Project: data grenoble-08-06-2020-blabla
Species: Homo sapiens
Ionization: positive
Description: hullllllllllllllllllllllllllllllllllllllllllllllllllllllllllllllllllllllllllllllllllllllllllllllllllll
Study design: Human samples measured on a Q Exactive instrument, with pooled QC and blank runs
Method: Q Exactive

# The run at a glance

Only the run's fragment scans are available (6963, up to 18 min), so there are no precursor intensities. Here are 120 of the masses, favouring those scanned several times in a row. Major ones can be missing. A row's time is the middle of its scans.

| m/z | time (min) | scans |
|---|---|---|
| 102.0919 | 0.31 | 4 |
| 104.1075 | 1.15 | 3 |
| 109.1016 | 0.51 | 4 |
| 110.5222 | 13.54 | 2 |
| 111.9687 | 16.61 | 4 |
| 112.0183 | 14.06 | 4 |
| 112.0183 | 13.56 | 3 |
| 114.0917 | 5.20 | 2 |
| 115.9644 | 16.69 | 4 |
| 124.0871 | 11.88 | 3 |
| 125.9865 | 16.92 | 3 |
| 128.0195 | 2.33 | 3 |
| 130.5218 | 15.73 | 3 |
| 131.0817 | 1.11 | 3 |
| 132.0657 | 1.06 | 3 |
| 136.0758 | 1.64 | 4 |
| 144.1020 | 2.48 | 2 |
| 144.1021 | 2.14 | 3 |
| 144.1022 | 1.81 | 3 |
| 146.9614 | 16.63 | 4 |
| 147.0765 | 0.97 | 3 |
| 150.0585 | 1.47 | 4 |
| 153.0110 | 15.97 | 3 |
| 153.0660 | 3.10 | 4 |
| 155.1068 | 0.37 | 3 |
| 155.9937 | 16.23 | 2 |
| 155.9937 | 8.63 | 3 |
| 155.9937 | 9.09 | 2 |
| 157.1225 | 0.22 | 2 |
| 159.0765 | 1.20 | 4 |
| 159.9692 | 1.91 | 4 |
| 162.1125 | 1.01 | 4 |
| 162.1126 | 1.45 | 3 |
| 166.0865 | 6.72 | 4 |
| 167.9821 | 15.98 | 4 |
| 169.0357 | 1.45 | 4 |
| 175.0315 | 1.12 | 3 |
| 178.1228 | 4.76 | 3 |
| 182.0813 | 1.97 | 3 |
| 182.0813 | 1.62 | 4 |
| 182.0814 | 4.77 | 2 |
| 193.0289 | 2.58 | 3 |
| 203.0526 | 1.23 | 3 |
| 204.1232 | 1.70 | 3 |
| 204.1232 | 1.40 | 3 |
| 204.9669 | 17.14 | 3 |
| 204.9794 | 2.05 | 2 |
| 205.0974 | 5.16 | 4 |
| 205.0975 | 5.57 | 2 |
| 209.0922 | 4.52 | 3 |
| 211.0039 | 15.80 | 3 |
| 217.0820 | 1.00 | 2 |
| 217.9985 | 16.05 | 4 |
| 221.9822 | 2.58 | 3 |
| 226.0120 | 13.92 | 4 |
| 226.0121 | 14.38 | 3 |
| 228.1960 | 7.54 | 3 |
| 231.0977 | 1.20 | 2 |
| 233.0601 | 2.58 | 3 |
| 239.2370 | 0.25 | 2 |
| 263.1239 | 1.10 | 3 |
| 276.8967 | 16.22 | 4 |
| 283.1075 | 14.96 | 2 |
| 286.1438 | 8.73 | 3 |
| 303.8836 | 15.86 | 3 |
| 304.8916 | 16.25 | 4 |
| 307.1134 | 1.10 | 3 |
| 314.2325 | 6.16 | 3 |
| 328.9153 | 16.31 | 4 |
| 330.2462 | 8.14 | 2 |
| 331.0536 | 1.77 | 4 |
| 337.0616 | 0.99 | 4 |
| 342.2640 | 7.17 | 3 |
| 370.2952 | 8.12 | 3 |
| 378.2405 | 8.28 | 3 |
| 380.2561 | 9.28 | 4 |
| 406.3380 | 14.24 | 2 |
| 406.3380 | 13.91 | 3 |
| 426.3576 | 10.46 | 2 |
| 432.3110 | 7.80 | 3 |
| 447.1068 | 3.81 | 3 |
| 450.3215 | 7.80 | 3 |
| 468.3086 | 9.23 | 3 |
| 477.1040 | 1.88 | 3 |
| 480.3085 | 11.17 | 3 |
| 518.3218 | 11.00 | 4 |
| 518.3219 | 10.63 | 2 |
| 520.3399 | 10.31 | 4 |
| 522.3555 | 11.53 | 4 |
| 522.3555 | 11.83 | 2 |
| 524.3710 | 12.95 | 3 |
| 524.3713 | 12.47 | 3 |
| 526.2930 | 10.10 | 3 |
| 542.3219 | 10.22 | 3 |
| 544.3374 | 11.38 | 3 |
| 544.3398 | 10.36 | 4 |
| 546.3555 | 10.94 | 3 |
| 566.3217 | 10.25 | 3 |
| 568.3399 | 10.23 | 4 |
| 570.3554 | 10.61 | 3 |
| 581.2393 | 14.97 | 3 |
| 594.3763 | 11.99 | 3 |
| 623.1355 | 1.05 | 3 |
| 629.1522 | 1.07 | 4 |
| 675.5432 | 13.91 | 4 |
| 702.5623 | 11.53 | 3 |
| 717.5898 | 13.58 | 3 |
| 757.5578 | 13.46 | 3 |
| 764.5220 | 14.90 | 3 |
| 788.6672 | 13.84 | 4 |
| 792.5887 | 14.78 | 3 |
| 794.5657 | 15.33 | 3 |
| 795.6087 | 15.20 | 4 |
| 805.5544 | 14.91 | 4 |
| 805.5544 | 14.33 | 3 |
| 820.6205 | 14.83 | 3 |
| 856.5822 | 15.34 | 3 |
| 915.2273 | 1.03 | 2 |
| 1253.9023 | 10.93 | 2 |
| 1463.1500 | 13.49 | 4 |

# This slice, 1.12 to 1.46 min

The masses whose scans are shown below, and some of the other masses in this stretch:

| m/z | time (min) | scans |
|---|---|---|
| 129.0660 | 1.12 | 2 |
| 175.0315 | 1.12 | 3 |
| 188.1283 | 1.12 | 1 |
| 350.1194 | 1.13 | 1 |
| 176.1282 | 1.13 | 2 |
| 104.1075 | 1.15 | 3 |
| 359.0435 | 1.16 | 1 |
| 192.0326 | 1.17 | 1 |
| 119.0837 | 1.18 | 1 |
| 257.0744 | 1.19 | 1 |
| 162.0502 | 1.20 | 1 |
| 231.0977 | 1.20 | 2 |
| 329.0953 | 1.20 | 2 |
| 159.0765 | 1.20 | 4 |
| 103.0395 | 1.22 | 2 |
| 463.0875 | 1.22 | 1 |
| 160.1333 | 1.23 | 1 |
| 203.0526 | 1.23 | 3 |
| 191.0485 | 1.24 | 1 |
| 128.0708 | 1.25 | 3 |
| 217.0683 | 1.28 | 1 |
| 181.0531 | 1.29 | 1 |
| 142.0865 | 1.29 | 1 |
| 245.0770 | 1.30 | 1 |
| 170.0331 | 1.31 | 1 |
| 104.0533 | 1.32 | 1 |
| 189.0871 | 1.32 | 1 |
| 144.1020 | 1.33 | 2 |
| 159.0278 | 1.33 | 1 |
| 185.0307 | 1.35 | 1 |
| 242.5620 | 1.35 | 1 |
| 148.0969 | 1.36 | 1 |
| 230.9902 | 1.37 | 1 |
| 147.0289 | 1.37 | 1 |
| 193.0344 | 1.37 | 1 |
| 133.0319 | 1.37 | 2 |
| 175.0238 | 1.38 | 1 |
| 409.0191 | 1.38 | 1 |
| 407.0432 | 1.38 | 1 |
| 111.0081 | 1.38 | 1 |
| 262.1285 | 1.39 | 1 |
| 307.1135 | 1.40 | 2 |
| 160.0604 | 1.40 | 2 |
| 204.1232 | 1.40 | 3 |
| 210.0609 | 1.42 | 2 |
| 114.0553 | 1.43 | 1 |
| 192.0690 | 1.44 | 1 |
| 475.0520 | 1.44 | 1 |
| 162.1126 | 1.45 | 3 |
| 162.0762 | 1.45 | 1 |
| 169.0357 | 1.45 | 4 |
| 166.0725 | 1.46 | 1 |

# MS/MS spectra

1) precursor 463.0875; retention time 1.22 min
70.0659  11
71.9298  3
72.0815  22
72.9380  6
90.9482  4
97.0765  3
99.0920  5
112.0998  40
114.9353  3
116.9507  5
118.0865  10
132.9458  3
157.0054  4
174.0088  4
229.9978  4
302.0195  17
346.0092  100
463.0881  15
Fragments with one fitting formula: 118.0865 C5H12NO2+, 99.0920 C5H11N2+, 72.0815 C4H10N+, 70.0659 C4H8N+.

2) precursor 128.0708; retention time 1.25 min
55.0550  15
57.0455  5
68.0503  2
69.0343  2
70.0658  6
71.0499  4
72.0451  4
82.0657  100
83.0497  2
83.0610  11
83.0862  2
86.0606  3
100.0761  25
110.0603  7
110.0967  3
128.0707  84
Composition C6H10NO2+; not identified further. Confidence 1.00. Class: Carboxylic acids and derivatives.
Peak formulas, by exact mass:
55.0550 = C4H7+ (loss of C2H3NO2)
70.0658 = C4H8N+ (loss of C2H2O2)
71.0499 = C4H7O+ (loss of C2H3NO)
82.0657 = C5H8N+ (loss of CH2O2)
100.0761 = C5H10NO+ (loss of CO)
110.0603 = C6H8NO+ (loss of H2O)
128.0707 = precursor

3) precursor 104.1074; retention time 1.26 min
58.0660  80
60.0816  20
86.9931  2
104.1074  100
Composition C5H14NO+; not identified further. Confidence 1.00. Class: Organonitrogen compounds.
Peak formulas, by exact mass:
58.0660 = C3H8N+ (loss of C2H6O)
60.0816 = C3H10N+ (loss of C2H4O)
104.1074 = precursor

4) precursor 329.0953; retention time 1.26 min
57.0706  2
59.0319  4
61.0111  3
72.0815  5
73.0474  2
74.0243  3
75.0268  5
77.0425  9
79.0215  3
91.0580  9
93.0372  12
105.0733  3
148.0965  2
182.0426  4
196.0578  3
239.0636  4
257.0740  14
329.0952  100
Composition C11H18N2NaO8+; not identified further. This ion alone may not settle the call.

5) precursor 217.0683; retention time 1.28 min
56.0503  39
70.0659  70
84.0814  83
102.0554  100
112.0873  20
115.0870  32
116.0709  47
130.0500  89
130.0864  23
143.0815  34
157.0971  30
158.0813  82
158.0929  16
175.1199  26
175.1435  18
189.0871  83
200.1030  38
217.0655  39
Not annotated.

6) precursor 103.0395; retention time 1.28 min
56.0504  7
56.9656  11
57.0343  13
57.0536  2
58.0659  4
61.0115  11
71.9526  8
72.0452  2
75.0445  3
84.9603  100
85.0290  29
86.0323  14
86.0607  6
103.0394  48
C4H7O3+; most likely C4H6O3 as [M+H]+. No structure assigned. Some main peaks are unassigned, so the spectrum may be mixed.

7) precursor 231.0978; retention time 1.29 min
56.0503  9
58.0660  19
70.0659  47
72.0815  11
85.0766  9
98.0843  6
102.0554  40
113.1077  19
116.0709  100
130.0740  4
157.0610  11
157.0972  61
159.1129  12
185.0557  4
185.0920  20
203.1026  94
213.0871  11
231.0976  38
C9H15N2O5+; most likely C9H14N2O5 as [M+H]+. No structure assigned. Confidence 0.85. Class: Carboxylic acids and derivatives.
Peak formulas, by exact mass:
56.0503 = C3H6N+ (loss of C6H9NO5)
58.0660 = C3H8N+ (loss of C6H7NO5)
70.0659 = C4H8N+ (loss of C5H7NO5)
72.0815 = C4H10N+ (loss of C5H5NO5)
85.0766 = C4H9N2+ (loss of C5H6O5)
102.0554 = C4H8NO2+ (loss of C5H7NO3)
113.1077 = C6H13N2+ (loss of C3H2O5)
116.0709 = C5H10NO2+ (loss of C4H5NO3)
157.0610 = C6H9N2O3+ (loss of C3H6O2)
157.0972 = C7H13N2O2+ (loss of C2H2O3)
159.1129 = C7H15N2O2+ (loss of C2O3)
185.0920 = C8H13N2O3+ (loss of CH2O2)
203.1026 = C8H15N2O4+ (loss of CO)
213.0871 = C9H13N2O4+ (loss of H2O)
231.0976 = precursor

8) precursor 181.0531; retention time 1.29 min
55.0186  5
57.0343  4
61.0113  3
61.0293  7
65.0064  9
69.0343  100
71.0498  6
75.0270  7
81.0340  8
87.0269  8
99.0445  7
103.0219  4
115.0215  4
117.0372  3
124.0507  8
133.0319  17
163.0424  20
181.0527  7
C6H13O4S+; most likely C6H12O4S as [M+H]+. No structure assigned. Confidence 0.84.
Peak formulas, by exact mass:
55.0186 = C3H3O+
57.0343 = C3H5O+ (loss of C3H8O3S)
61.0293 = C2H5O2+ (loss of C4H8O2S)
65.0064 = CH5OS+ (loss of C5H8O3)
69.0343 = C4H5O+
71.0498 = C4H7O+ (loss of C2H6O3S)
75.0270 = C3H7S+ (loss of C3H6O4)
81.0340 = C5H5O+
87.0269 = C4H7S+ (loss of C2H6O4)
99.0445 = C5H7O2+
115.0215 = C5H7OS+
133.0319 = C5H9O2S+ (loss of CH4O2)
163.0424 = C6H11O3S+ (loss of H2O)
181.0527 = precursor
Structure candidates for C6H12O4S [M+H]+, most likely first:
C[S+]([O-])C=CC(O)C(O)CO (in silico) (7%)
5-(hydroxymethyl)-3-methylsulfanyloxolane-2,4-diol, CSC1C(O)OC(CO)C1O (4%)
2-(hydroxymethyl)-4-methylsulfanyloxolane-3,4-diol, CSC1(O)COC(CO)C1O (3%)
none of these (86%)

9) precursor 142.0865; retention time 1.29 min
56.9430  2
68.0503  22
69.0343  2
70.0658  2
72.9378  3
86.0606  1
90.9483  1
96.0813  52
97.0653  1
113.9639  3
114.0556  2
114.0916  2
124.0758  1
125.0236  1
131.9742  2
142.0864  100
Composition C7H12NO2+; not identified further. Confidence 1.00. Class: Carboxylic acids and derivatives. May be an in-source fragment.
Peak formulas, by exact mass:
68.0503 = C4H6N+ (loss of C3H6O2)
96.0813 = C6H10N+ (loss of CH2O2)
114.0556 = C5H8NO2+ (loss of C2H4)
142.0864 = precursor

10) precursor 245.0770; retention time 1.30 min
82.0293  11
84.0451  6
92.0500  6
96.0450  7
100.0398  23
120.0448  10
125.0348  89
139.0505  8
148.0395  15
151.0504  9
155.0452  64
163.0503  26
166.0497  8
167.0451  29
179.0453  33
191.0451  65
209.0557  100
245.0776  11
C9H12N2O6, seen as [M+H]+. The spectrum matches Pseudouridine, OCC1OC(c2cnc(O)nc2O)C(O)C1O (MSI level 2). (Nucleosides, nucleotides, and analogues > Nucleoside and nucleotide analogues).
Peak formulas, by exact mass:
82.0293 = C4H4NO+ (loss of C5H9NO5)
84.0451 = C4H6NO+ (loss of C5H7NO5)
92.0500 = C6H6N+ (loss of C3H7NO6)
96.0450 = C5H6NO+ (loss of C4H7NO5)
100.0398 = C4H6NO2+ (loss of C5H7NO4)
120.0448 = C7H6NO+ (loss of C2H7NO5)
125.0348 = C5H5N2O2+ (loss of C4H8O4)
139.0505 = C6H7N2O2+ (loss of C3H6O4)
148.0395 = C8H6NO2+
151.0504 = C7H7N2O2+ (loss of C2H6O4)
155.0452 = C6H7N2O3+ (loss of C3H6O3)
163.0503 = C8H7N2O2+
166.0497 = C8H8NO3+ (loss of CH5NO3)
167.0451 = C7H7N2O3+ (loss of C2H6O3)
179.0453 = C8H7N2O3+
191.0451 = C9H7N2O3+ (loss of 3 H2O)
209.0557 = C9H9N2O4+ (loss of 2 H2O)
245.0776 = precursor

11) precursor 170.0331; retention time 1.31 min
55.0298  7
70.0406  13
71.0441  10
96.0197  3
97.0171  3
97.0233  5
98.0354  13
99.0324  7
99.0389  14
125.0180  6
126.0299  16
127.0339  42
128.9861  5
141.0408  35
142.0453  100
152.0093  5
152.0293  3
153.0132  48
Fragments with one fitting formula: 98.0354 C3H4N3O+, 70.0406 C2H4N3+.

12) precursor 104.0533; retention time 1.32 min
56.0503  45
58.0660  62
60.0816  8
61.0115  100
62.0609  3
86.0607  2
C4H10NS+; most likely C4H9NS as [M+H]+. No structure assigned. Confidence 0.99.
Peak formulas, by exact mass:
56.0503 = C3H6N+ (loss of CH4S)
58.0660 = C3H8N+ (loss of CH2S)
60.0816 = C3H10N+ (loss of CS)
61.0115 = C2H5S+ (loss of C2H5N)
Structure candidates for C4H9NS [M+H]+, most likely first:
CSCCC=N (in silico) (15%)
1-(methylsulfanylmethyl)aziridine, CSCN1CC1 (8%)
N-(methylsulfanylmethyl)ethenamine, C=CNCSC (7%)
none of these (70%)

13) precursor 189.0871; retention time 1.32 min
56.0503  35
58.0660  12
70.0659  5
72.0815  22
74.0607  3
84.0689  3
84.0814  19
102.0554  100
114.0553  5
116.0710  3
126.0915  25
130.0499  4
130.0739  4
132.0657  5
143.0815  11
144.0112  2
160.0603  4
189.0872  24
Composition C7H13N2O4+; not identified further. Confidence 0.99. Class: Carboxylic acids and derivatives. May be an in-source fragment.
Peak formulas, by exact mass:
56.0503 = C3H6N+ (loss of C4H7NO4)
58.0660 = C3H8N+ (loss of C4H5NO4)
70.0659 = C4H8N+ (loss of C3H5NO4)
72.0815 = C4H10N+ (loss of C3H3NO4)
84.0814 = C5H10N+ (loss of C2H3NO4)
102.0554 = C4H8NO2+ (loss of C3H5NO2)
114.0553 = C5H8NO2+ (loss of C2H5NO2)
130.0499 = C5H8NO3+ (loss of C2H5NO)
132.0657 = C5H10NO3+ (loss of C2H3NO)
143.0815 = C6H11N2O2+ (loss of CH2O2)
160.0603 = C6H10NO4+ (loss of CH3N)
189.0872 = precursor

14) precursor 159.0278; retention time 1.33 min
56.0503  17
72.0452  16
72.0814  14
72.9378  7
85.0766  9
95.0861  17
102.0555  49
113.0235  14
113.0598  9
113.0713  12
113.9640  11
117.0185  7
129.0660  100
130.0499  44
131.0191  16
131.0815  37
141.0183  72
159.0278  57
Tentative composition C5H4N4NaO+. This ion alone may not settle the call. Some main peaks are unassigned, so the spectrum may be mixed.

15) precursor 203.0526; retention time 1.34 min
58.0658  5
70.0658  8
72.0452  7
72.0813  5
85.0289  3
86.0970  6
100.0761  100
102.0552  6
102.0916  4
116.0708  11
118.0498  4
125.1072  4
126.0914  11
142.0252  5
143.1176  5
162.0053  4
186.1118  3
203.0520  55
Tentative composition C6H12NaO6+. Some main peaks are unassigned, so the spectrum may be mixed.

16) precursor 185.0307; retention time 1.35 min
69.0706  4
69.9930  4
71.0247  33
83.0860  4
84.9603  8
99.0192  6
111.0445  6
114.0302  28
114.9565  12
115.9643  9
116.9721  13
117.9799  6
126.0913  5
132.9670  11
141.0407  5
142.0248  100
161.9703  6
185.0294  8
Tentative composition C5H5N4O4+. The call may need more than this one scan. Confidence 0.64.
Peak formulas, by exact mass:
69.9930 = C2NO2+ (loss of C3H5N3O2)
71.0247 = C2H3N2O+ (loss of C3H2N2O3)
99.0192 = C3H3N2O2+ (loss of C2H2N2O2)
114.0302 = C3H4N3O2+ (loss of C2HNO2)
141.0407 = C4H5N4O2+ (loss of CO2)
142.0248 = C4H4N3O3+ (loss of HNCO)
185.0294 = precursor
Structure candidates for C5H4N4O4 [M+H]+, most likely first:
5-Hydroxyisourate, O=C1N=C(O)C2(O)NC(O)=NC2=N1 (20%)
1,3,6,8-Tetraazaspiro[4.4]nonane-2,4,7,9-tetrone, O=C1NC(=O)C2(N1)NC(=O)NC2=O (12%)
4-hydroxy-3,9-dihydropurine-2,6,8-trione, O=C1N=C2C(=O)NC(=O)NC2(O)N1 (6%)
O=C1NC(=O)C23NC(=O)NC2(N1)O3 (4%)
8,8-dihydroxy-3H-purine-2,6-dione, O=c1[nH]c(=O)c2c([nH]1)=NC(O)(O)N=2 (4%)
none of these (54%)

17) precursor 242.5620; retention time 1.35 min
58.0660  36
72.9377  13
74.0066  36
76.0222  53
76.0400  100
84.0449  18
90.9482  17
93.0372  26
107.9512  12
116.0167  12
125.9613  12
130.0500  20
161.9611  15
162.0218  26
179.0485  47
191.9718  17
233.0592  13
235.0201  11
Not annotated.

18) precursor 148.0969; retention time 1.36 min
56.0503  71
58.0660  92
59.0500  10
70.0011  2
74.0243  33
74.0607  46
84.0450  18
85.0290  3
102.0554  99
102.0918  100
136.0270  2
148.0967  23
Composition C6H14NO3+; not identified further. Confidence 1.00. Class: Carboxylic acids and derivatives.
Peak formulas, by exact mass:
56.0503 = C3H6N+ (loss of C3H8O3)
58.0660 = C3H8N+ (loss of C3H6O3)
59.0500 = C3H7O+ (loss of C3H7NO2)
74.0243 = C2H4NO2+ (loss of C4H10O)
74.0607 = C3H8NO+ (loss of C3H6O2)
84.0450 = C4H6NO+
102.0554 = C4H8NO2+ (loss of C2H6O)
102.0918 = C5H12NO+ (loss of CH2O2)
148.0967 = precursor

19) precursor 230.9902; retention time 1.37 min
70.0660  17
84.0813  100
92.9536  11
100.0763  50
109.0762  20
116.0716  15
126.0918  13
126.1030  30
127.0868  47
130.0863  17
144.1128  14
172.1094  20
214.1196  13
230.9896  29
No confident match or formula.

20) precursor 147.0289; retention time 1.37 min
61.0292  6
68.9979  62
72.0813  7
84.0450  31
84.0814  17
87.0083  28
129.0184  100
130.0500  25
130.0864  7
Neutral losses: H2O to 129.0184, C2H4O2 to 87.0083. Fragments with one fitting formula: 87.0083 C3H3O3+, 84.0450 C4H6NO+. Commonly read as 84.0450 (glutamate or glutamine fragment), though other structures fit.

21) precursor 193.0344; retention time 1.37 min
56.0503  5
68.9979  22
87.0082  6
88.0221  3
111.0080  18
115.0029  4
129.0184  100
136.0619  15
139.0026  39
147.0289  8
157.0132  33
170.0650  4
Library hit: Citric acid; C6H8O7; [M+H]+; O=C(O)CC(O)(CC(=O)O)C(=O)O. Class: Organic acids and derivatives > Carboxylic acids and derivatives.
Peak formulas, by exact mass:
68.9979 = C3HO2+ (loss of C3H8O5)
87.0082 = C3H3O3+ (loss of C3H6O4)
111.0080 = C5H3O3+
115.0029 = C4H3O4+ (loss of C2H6O3)
129.0184 = C5H5O4+ (loss of CH2O2 + H2O)
147.0289 = C5H7O5+ (loss of CH2O2)
157.0132 = C6H5O5+ (loss of 2 H2O)

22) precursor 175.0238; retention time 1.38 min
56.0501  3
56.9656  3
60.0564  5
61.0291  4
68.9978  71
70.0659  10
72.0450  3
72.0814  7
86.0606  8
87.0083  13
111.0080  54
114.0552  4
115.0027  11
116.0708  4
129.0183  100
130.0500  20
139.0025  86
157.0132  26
Elutes with scan 21, and the two masses fit one molecule, C6H8O7, as [M+H]+ there and [M+H-H2O]+ here. The ion is then C6H7O6+.
Peak formulas, by exact mass:
68.9978 = C3HO2+ (loss of C3H6O4)
87.0083 = C3H3O3+ (loss of C3H4O3)
111.0080 = C5H3O3+ (loss of CH2O2 + H2O)
115.0027 = C4H3O4+ (loss of C2H4O2)
129.0183 = C5H5O4+ (loss of CH2O2)
157.0132 = C6H5O5+ (loss of H2O)

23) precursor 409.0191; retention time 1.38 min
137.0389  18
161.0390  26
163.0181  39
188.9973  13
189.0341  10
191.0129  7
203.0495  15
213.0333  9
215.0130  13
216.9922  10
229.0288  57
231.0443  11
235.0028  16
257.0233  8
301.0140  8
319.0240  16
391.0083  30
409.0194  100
Likely metal adduct ion. Confidence 0.76.

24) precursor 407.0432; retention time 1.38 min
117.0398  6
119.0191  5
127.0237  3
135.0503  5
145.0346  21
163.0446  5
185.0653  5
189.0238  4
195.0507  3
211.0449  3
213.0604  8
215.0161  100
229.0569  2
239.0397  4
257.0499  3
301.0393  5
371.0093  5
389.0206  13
Appears at about the same time as scan 21, and together they fit one molecule, C6H8O7, as [M+H]+ there and [2M+Na]+ here. Likely Citric acid, O=C(O)CC(O)(CC(=O)O)C(=O)O (C6H8O7, [2M+Na]+). Confidence 0.83. Class: Carboxylic acids and derivatives. This ion alone may not settle the call.
Peak formulas, by exact mass:
213.0604 = C6H13O8+ (loss of C6H3NaO6)
215.0161 = C6H8NaO7+ (loss of C6H8O7)
239.0397 = C7H11O9+ (loss of C5H5NaO5)

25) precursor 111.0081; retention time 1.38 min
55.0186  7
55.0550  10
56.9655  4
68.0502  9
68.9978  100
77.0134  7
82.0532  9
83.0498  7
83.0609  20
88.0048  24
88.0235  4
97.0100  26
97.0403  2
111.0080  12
Composition C5H3O3+; not identified further. May be an in-source fragment. Confidence 0.95.
Peak formulas, by exact mass:
55.0186 = C3H3O+ (loss of C2O2)
68.9978 = C3HO2+ (loss of C2H2O)
111.0080 = precursor

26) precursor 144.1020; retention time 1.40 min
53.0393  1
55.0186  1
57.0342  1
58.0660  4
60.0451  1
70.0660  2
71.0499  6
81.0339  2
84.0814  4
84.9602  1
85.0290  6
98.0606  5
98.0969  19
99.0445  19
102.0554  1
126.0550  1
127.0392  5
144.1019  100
Composition C7H14NO2+; not identified further. Confidence 0.99.
Peak formulas, by exact mass:
53.0393 = C4H5+ (loss of C3H9NO2)
55.0186 = C3H3O+ (loss of C4H11NO)
57.0342 = C3H5O+ (loss of C4H9NO)
58.0660 = C3H8N+ (loss of C4H6O2)
60.0451 = C2H6NO+ (loss of C5H8O)
70.0660 = C4H8N+ (loss of C3H6O2)
71.0499 = C4H7O+ (loss of C3H7NO)
81.0339 = C5H5O+
84.0814 = C5H10N+ (loss of C2H4O2)
85.0290 = C4H5O2+ (loss of C3H9N)
98.0606 = C5H8NO+ (loss of C2H6O)
98.0969 = C6H12N+ (loss of CH2O2)
99.0445 = C5H7O2+ (loss of C2H7N)
102.0554 = C4H8NO2+ (loss of C3H6)
144.1019 = precursor

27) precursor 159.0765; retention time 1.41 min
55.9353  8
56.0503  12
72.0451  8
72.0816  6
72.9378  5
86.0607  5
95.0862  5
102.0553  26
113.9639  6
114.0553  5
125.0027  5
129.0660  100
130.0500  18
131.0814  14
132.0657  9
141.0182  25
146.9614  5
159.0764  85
Composition C6H11N2O3+; not identified further. Confidence 0.96.
Peak formulas, by exact mass:
56.0503 = C3H6N+ (loss of C3H5NO3)
72.0451 = C3H6NO+ (loss of C3H5NO2)
72.0816 = C4H10N+ (loss of C2HNO3)
86.0607 = C4H8NO+ (loss of C2H3NO2)
102.0553 = C4H8NO2+ (loss of C2H3NO)
114.0553 = C5H8NO2+ (loss of CH3NO)
129.0660 = C5H9N2O2+ (loss of CH2O)
130.0500 = C5H8NO3+ (loss of CH3N)
131.0814 = C5H11N2O2+ (loss of CO)
132.0657 = C5H10NO3+ (loss of HCN)
159.0764 = precursor

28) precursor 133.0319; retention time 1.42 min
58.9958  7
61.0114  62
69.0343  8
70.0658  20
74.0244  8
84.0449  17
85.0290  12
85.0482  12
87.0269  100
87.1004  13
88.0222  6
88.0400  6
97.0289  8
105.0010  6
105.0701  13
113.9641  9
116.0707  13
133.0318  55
Neutral losses: CH2O2 to 87.0269, CH4S to 85.0290. Fragments with one fitting formula: 85.0290 C4H5O2+, 69.0343 C4H5O+.

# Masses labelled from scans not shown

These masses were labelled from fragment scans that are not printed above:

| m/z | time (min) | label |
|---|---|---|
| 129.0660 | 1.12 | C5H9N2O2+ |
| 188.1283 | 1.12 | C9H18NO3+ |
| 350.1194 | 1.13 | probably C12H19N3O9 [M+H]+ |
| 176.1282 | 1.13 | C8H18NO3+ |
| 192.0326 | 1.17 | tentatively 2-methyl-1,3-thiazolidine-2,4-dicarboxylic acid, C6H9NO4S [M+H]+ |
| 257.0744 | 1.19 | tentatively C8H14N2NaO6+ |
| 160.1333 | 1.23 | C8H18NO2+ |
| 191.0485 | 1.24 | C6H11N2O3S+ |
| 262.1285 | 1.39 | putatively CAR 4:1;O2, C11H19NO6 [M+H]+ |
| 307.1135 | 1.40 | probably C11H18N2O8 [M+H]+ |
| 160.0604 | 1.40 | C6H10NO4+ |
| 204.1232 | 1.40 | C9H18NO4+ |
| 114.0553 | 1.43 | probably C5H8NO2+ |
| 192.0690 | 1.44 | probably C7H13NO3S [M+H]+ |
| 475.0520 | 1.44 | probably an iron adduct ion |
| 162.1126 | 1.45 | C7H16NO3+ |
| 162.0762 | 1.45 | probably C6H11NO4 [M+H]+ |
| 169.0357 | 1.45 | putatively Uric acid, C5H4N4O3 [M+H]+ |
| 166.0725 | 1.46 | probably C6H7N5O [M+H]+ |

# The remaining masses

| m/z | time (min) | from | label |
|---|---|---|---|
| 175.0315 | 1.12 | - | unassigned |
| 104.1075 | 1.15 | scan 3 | C5H14NO+ |
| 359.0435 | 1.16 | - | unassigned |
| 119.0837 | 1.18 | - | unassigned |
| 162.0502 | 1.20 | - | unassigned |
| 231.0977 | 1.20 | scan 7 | probably C9H14N2O5 [M+H]+ |
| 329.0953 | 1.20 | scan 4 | probably C11H18N2NaO8+ |
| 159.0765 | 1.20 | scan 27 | C6H11N2O3+ |
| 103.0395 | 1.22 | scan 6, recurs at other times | probably C4H6O3 [M+H]+ (the spectrum may be mixed) (perhaps background, or a peak's tail) |
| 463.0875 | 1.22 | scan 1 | unassigned |
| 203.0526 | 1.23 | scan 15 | tentatively C6H12NaO6+ (the spectrum may be mixed) |
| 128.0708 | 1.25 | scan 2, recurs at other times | C6H10NO2+ (perhaps background, or a peak's tail) |
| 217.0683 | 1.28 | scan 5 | unassigned |
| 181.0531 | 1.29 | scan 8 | probably C6H12O4S [M+H]+ |
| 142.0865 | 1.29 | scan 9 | C7H12NO2+ |
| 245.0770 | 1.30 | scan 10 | putatively Pseudouridine, C9H12N2O6 [M+H]+ |
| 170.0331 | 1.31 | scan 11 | unassigned |
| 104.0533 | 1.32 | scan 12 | probably C4H9NS [M+H]+ |
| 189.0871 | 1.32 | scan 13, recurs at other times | C7H13N2O4+ (perhaps background, or a peak's tail) |
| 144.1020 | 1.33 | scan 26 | C7H14NO2+ |
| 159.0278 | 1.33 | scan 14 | tentatively C5H4N4NaO+ (the spectrum may be mixed) |
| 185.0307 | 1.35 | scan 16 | tentatively C5H5N4O4+ |
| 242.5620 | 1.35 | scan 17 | unassigned |
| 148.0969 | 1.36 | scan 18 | C6H14NO3+ |
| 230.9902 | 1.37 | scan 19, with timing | probably [M+K]+ of the molecule that gives 193.0344 (putatively Citric acid) |
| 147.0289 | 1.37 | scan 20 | unassigned |
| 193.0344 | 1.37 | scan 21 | putatively Citric acid, C6H8O7 [M+H]+ |
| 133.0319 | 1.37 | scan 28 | unassigned |
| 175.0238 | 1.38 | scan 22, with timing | probably [M+H-H2O]+ of the molecule that gives 193.0344 (putatively Citric acid) |
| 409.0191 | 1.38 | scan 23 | probably a metal adduct ion |
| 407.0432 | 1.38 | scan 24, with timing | probably [2M+Na]+ of the molecule that gives 193.0344 (putatively Citric acid) |
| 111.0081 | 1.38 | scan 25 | probably C5H3O3+ |
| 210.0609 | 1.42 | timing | probably [M+NH4]+ of the molecule that gives 193.0344 (putatively Citric acid) |

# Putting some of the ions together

- At 1.37 min, 5 masses probably come from one molecule, putatively Citric acid (C6H8O7): 193.0344 [M+H]+, 210.0609 [M+NH4]+, 230.9902 [M+K]+, 175.0238 [M+H-H2O]+ and 407.0432 [2M+Na]+.